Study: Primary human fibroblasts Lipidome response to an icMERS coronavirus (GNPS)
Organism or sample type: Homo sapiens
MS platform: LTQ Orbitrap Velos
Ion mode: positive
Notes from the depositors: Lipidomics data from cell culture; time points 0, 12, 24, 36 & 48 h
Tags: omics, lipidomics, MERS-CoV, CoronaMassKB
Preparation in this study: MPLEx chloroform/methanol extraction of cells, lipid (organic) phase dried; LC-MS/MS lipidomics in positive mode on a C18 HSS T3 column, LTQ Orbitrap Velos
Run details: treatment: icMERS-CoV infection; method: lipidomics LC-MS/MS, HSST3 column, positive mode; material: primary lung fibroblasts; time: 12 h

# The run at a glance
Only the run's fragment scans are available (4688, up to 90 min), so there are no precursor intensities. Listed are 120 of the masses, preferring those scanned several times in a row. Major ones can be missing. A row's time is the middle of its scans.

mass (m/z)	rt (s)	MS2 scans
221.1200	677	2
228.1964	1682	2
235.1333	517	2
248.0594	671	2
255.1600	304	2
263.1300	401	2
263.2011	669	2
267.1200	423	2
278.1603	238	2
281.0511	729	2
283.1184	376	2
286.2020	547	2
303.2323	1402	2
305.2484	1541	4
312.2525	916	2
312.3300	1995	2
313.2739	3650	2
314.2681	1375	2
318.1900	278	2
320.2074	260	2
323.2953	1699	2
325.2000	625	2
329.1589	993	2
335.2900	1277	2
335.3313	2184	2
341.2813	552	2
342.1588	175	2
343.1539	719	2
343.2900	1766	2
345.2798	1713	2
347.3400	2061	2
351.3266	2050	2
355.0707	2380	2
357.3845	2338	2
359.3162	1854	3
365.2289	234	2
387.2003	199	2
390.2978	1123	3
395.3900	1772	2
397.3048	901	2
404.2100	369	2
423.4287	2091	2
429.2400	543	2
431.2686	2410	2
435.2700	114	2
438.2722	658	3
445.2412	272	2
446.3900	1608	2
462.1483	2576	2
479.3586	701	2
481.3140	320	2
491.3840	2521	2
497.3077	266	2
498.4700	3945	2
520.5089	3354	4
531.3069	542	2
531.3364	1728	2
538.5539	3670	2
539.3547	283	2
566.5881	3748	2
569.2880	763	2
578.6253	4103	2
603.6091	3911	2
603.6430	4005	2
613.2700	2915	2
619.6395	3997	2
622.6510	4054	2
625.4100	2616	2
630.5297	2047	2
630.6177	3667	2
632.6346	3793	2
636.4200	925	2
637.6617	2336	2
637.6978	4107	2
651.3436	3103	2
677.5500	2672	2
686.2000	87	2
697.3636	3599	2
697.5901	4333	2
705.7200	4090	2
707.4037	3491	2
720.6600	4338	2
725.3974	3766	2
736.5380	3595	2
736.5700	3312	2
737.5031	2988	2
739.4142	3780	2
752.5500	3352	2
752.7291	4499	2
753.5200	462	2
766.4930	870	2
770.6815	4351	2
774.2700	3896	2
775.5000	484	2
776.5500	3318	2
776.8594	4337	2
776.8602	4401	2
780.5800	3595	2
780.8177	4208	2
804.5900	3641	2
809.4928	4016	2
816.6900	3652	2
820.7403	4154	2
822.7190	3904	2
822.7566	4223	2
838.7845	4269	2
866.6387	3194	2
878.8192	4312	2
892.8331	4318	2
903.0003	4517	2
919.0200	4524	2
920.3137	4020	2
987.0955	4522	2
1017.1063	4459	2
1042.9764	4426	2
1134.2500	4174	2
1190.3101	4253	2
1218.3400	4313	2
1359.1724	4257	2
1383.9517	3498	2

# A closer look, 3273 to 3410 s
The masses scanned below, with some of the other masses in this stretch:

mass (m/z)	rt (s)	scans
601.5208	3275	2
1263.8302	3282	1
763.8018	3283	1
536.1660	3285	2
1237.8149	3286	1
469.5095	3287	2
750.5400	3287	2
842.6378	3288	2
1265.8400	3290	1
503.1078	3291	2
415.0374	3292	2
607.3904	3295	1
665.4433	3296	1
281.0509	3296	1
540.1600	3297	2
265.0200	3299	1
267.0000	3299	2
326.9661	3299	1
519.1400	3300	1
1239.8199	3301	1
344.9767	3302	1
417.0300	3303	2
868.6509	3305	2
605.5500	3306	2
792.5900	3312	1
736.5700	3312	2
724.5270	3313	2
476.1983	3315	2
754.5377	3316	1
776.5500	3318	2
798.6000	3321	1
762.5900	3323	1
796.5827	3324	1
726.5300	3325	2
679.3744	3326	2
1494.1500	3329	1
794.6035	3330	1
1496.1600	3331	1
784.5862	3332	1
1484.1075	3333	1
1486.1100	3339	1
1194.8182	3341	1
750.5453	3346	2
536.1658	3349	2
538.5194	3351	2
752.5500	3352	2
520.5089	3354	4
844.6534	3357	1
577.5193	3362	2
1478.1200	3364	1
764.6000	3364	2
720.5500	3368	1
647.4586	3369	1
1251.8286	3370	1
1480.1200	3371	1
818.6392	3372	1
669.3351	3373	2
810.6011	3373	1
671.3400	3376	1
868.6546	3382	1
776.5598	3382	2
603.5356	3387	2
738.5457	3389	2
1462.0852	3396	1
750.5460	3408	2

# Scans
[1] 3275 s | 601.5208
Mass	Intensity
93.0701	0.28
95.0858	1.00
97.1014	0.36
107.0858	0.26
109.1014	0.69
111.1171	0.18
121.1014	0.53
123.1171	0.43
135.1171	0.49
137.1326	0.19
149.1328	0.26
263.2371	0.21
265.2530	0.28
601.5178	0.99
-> C39H69O4+; most likely C39H70O5 as [M+H-H2O]+. No structure assigned.
Fragment ions:
- 93.0701 = C7H9+
- 95.0858 = C7H11+
- 97.1014 = C7H13+
- 107.0858 = C8H11+
- 109.1014 = C8H13+
- 111.1171 = C8H15+
- 121.1014 = C9H13+
- 123.1171 = C9H15+
- 135.1171 = C10H15+
- 137.1326 = C10H17+
- 149.1328 = C11H17+
- 263.2371 = C18H31O+
- 265.2530 = C18H33O+
- 601.5178 = precursor

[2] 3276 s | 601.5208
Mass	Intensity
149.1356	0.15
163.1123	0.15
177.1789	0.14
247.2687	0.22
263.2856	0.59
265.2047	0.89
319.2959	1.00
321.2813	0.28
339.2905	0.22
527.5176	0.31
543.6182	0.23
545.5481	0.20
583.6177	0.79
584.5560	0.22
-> Ion formula probably C39H69O4+.

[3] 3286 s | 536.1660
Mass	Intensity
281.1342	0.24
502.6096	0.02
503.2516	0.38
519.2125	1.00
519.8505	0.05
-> Likely siloxane background ion. A better scan would help confirm this.

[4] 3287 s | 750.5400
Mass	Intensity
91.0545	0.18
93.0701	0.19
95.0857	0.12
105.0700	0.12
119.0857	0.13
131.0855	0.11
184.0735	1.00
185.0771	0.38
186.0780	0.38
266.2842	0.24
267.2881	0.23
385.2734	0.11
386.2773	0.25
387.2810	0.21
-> Level 4: C43H77NO7P+.
Fragment ions:
- 91.0545 = C7H7+
- 93.0701 = C7H9+
- 95.0857 = C7H11+
- 105.0700 = C8H9+
- 119.0857 = C9H11+
- 131.0855 = C10H11+
- 184.0735 = C5H15NO4P+
- 186.0780 = C8H12NO4+
- 266.2842 = C18H36N+

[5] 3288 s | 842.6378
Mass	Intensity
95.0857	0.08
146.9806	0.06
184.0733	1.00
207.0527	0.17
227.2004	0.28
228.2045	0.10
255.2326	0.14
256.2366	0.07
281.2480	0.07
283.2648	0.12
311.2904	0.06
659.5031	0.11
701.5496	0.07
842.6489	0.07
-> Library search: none. Formula: undetermined. Small ions: 95.0857 C7H11+.

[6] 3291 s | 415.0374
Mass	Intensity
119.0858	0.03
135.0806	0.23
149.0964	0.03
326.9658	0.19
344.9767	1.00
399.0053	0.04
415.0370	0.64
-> Likely inorganic or metal-containing ion. A better scan would help confirm this.

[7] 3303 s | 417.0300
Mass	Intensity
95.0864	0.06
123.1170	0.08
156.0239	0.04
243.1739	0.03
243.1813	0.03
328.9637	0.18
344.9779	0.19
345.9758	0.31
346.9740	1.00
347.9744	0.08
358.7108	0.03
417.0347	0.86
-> Likely inorganic or metal-containing ion.

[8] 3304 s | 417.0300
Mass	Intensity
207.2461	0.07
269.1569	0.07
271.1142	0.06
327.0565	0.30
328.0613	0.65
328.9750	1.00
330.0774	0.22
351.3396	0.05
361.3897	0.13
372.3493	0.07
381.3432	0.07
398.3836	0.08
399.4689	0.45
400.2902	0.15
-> Likely inorganic or metal-containing ion. A better scan would help confirm this.

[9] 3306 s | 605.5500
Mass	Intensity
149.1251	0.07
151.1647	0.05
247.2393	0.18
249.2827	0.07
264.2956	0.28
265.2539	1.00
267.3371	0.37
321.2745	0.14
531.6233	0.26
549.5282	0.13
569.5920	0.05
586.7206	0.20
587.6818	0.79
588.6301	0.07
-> Ion formula probably C39H73O4+.

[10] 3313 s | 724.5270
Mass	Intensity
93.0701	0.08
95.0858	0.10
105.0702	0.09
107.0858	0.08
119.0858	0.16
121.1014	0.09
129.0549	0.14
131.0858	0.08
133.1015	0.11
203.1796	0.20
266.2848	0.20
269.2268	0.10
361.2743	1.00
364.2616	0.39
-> Ion formula C41H75NO7P+; adduct and structure open. Class: Glycerophospholipids.
Fragment ions:
- 93.0701 = C7H9+
- 95.0858 = C7H11+
- 105.0702 = C8H9+
- 107.0858 = C8H11+
- 119.0858 = C9H11+
- 121.1014 = C9H13+
- 129.0549 = C6H9O3+
- 131.0858 = C10H11+
- 133.1015 = C10H13+
- 203.1796 = C15H23+
- 266.2848 = C18H36N+
- 269.2268 = C20H29+
- 361.2743 = C23H37O3+

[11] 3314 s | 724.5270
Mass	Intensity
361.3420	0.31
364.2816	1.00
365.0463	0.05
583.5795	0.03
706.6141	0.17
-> Ion formula probably C41H75NO7P+. A better scan would help confirm this.

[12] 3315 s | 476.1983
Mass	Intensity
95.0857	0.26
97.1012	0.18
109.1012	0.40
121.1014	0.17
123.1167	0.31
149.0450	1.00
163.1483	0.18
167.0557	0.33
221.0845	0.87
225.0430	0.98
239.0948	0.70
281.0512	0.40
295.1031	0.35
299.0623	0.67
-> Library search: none. Formula: undetermined. Small ions: 121.1014 C9H13+, 97.1012 C7H13+, 95.0857 C7H11+.

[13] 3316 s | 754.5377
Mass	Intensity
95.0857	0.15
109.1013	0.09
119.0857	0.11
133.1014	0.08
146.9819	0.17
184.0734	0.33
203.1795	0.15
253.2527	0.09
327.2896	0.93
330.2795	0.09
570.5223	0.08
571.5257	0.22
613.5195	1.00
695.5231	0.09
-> Ion formula C42H77NO8P+; adduct and structure open. Class: Glycerophospholipids.
Fragment ions:
- 95.0857 = C7H11+
- 109.1013 = C8H13+
- 119.0857 = C9H11+
- 133.1014 = C10H13+
- 184.0734 = C5H15NO4P+
- 203.1795 = C15H23+
- 253.2527 = C17H33O+
- 327.2896 = C20H39O3+
- 330.2795 = C22H36NO+
- 613.5195 = C40H69O4+

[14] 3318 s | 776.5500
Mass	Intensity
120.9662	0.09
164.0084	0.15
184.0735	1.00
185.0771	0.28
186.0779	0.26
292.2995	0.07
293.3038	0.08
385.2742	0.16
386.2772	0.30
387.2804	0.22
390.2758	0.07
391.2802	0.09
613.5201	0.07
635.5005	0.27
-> Ion formula probably C45H77NO7P+. What was isolated is the M+2 isotope of that ion.

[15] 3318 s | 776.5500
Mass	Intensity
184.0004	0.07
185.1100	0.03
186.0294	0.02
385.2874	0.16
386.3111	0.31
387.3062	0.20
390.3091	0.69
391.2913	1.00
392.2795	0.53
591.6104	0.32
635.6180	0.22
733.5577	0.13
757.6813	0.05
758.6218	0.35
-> Ion formula probably C45H77NO7P+. What was isolated is the M+2 isotope of that ion.

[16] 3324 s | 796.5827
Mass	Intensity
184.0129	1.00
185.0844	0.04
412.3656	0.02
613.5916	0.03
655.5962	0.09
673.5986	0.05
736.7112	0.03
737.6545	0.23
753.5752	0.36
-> Ion formula C45H83NO8P+; adduct and structure open. Class: Glycerophospholipids. A better scan would help confirm this.
Fragment ions:
- 753.5752 = C44H82O7P+

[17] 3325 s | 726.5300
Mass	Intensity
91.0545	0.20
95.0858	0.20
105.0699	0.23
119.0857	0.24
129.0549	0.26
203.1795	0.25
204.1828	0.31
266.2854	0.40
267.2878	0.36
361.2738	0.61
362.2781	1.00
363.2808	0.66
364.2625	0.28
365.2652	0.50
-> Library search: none. Formula: undetermined. Small ions: 119.0857 C9H11+, 95.0858 C7H11+, 91.0545 C7H7+. Possible markers: 91.0545 (benzyl or tropylium).

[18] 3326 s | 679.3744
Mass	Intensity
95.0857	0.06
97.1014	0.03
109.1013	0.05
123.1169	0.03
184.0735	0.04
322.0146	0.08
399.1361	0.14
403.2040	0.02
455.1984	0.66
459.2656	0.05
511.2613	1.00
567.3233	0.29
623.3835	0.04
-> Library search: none. Formula: undetermined. Small ions: 109.1013 C8H13+, 95.0857 C7H11+.

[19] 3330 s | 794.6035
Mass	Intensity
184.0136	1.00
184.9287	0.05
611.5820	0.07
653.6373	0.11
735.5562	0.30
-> Ion formula probably C46H85NO7P+. A better scan would help confirm this.
Fragment ions:
- 611.5820 = C42H75O2+

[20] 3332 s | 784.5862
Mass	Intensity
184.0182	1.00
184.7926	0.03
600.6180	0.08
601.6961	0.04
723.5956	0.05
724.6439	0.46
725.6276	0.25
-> Ion formula probably C44H83NO8P+. Some main peaks are unassigned, so the spectrum may be mixed.

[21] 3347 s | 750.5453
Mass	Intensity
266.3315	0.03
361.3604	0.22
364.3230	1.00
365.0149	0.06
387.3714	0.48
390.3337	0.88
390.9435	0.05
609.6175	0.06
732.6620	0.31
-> Ion formula C43H77NO7P+; adduct and structure open. Class: Glycerophospholipids. A better scan would help confirm this.
Fragment ions:
- 364.3230 = C23H42NO2+

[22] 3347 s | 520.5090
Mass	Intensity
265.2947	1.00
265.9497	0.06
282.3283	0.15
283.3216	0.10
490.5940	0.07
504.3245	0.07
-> Ion formula C34H66NO2+; adduct and structure open. A better scan would help confirm this. Some main peaks are unassigned, so the spectrum may be mixed.

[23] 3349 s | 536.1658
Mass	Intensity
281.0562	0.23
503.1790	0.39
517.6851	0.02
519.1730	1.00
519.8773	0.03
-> Likely siloxane background ion. A better scan would help confirm this.

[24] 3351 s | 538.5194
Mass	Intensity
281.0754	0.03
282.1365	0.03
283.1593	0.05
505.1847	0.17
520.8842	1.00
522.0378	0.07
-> Ion formula probably C34H68NO3+. A better scan would help confirm this. Some main peaks are unassigned, so the spectrum may be mixed.

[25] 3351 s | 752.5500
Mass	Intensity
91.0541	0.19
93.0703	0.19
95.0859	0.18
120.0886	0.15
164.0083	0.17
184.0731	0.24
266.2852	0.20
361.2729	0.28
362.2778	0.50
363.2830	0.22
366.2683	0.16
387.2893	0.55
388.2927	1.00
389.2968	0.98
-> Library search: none. Formula: undetermined. Small ions: 95.0859 C7H11+, 93.0703 C7H9+.

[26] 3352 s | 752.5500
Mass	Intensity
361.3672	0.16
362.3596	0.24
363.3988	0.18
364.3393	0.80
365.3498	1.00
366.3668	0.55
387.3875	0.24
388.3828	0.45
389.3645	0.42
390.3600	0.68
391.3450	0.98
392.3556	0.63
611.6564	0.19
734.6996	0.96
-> Ion formula probably C43H77NO7P+. What was isolated is the M+2 isotope of that ion.

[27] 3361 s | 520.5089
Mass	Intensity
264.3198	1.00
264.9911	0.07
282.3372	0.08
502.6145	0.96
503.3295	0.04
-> Ion formula C34H66NO2+; adduct and structure open. A better scan would help confirm this. Some main peaks are unassigned, so the spectrum may be mixed.

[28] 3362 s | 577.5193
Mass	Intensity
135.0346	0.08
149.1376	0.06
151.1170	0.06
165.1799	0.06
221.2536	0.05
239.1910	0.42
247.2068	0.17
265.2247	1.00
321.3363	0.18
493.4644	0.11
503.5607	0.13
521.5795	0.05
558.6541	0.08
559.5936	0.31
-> Ion formula probably C37H69O4+.

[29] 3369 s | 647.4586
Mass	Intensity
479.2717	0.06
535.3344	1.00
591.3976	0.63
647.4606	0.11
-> Likely Irgafos 168, CC(C)(C)c1ccc(OP(Oc2ccc(C(C)(C)C)cc2C(C)(C)C)Oc2ccc(C(C)(C)C)cc2C(C)(C)C)c(C(C)(C)C)c1 or a close isomer (C42H63O3P, [M+H]+). Class: Benzene and substituted derivatives.
Candidates for C42H63O3P [M+H]+, with the chance of each:
- Irgafos 168, CC(C)(C)c1ccc(OP(Oc2ccc(C(C)(C)C)cc2C(C)(C)C)Oc2ccc(C(C)(C)C)cc2C(C)(C)C)c(C(C)(C)C)c1 0.41
- not listed 0.59
Fragment ions:
- 479.2717 = C30H40O3P+
- 535.3344 = C34H48O3P+
- 591.3976 = C38H56O3P+
- 647.4606 = precursor

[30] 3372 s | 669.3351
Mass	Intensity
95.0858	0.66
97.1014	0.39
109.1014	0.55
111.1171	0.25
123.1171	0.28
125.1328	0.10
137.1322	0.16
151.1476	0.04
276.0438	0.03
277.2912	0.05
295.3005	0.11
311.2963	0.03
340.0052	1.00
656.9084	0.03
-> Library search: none. Formula: undetermined. Small ions: 125.1328 C9H17+, 123.1171 C9H15+, 111.1171 C8H15+, 109.1014 C8H13+, 97.1014 C7H13+, 95.0858 C7H11+.

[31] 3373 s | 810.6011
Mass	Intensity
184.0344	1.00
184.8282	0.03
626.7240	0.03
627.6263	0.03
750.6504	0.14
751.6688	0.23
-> Ion formula probably C46H85NO8P+. A better scan would help confirm this.

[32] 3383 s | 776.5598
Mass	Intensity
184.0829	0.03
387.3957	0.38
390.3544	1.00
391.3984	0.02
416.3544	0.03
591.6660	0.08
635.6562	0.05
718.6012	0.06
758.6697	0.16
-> Ion formula C45H79NO7P+; adduct and structure open. A better scan would help confirm this.

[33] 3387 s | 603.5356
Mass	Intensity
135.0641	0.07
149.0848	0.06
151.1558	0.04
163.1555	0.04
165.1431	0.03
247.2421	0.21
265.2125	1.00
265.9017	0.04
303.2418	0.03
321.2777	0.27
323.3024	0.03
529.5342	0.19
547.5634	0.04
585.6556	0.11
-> Ion formula probably C39H71O4+.

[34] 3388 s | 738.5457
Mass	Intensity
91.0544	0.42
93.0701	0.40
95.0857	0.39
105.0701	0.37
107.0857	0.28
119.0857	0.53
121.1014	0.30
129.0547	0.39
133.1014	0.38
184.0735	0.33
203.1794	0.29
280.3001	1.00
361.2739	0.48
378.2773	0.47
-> Ion formula C42H77NO7P+; adduct and structure open. Class: Glycerophospholipids.
Fragment ions:
- 91.0544 = C7H7+
- 93.0701 = C7H9+
- 95.0857 = C7H11+
- 105.0701 = C8H9+
- 107.0857 = C8H11+
- 119.0857 = C9H11+
- 121.1014 = C9H13+
- 129.0547 = C6H9O3+
- 133.1014 = C10H13+
- 184.0735 = C5H15NO4P+
- 203.1794 = C15H23+
- 280.3001 = C19H38N+
- 361.2739 = C23H37O3+

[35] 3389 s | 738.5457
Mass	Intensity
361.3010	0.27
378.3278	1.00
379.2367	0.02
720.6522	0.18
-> Ion formula C42H77NO7P+; adduct and structure open. Class: Glycerophospholipids. A better scan would help confirm this.

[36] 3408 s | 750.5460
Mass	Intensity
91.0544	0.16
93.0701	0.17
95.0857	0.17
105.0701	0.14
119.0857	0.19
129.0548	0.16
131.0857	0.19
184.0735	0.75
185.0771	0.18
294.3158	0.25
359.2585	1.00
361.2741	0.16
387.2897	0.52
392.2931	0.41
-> Ion formula C43H77NO7P+; adduct and structure open. Class: Glycerophospholipids.
Fragment ions:
- 91.0544 = C7H7+
- 93.0701 = C7H9+
- 95.0857 = C7H11+
- 105.0701 = C8H9+
- 119.0857 = C9H11+
- 129.0548 = C6H9O3+
- 131.0857 = C10H11+
- 184.0735 = C5H15NO4P+
- 294.3158 = C20H40N+
- 359.2585 = C23H35O3+
- 361.2741 = C23H37O3+
- 387.2897 = C25H39O3+

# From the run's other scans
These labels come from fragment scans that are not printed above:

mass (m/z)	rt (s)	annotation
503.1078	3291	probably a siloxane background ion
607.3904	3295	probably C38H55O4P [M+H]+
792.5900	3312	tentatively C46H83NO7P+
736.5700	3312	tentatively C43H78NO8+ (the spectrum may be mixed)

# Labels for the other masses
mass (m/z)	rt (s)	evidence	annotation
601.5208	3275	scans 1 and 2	probably C39H70O5 [M+H-H2O]+
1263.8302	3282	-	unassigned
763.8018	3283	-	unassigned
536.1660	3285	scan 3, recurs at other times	probably a siloxane background ion (perhaps background, or a peak's tail)
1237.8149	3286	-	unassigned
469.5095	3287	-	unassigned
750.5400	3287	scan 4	C43H77NO7P+
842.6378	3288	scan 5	unassigned
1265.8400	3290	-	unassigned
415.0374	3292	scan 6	probably an inorganic or metal-containing ion
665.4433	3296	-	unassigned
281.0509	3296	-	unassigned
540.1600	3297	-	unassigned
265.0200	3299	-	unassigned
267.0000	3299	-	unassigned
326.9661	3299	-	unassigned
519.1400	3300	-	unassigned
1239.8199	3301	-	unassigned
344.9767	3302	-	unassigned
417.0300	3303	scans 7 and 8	probably an inorganic or metal-containing ion
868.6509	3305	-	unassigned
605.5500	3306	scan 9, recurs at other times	tentatively C39H73O4+ (perhaps background, or a peak's tail)
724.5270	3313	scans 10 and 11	C41H75NO7P+
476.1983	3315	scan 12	unassigned
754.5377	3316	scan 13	C42H77NO8P+
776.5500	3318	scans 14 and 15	perhaps an isotope peak of C45H77NO7P+
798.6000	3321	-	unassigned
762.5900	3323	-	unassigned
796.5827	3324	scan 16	probably C45H83NO8P+
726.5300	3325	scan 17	unassigned
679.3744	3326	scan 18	unassigned
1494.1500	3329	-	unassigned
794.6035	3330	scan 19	tentatively C46H85NO7P+
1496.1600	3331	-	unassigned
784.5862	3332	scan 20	tentatively C44H83NO8P+ (the spectrum may be mixed)
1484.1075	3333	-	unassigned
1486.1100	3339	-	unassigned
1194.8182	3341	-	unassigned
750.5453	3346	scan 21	probably C43H77NO7P+
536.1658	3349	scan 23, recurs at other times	probably a siloxane background ion (perhaps background, or a peak's tail)
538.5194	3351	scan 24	tentatively C34H68NO3+ (the spectrum may be mixed)
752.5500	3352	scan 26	perhaps an isotope peak of C43H77NO7P+
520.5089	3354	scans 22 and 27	probably C34H66NO2+ (the spectrum may be mixed)
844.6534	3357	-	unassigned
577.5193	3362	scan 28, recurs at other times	tentatively C37H69O4+ (perhaps background, or a peak's tail)
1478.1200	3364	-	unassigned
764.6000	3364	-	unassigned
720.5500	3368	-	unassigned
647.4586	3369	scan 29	likely Irgafos 168 or an isomer, C42H63O3P [M+H]+, usually a lab contaminant
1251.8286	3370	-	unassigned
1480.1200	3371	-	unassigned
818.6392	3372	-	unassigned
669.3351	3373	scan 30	unassigned
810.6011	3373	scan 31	tentatively C46H85NO8P+
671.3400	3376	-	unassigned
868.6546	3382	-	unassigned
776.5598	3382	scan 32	probably C45H79NO7P+
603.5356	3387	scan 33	tentatively C39H71O4+
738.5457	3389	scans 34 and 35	C42H77NO7P+
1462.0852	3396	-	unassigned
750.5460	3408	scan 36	C43H77NO7P+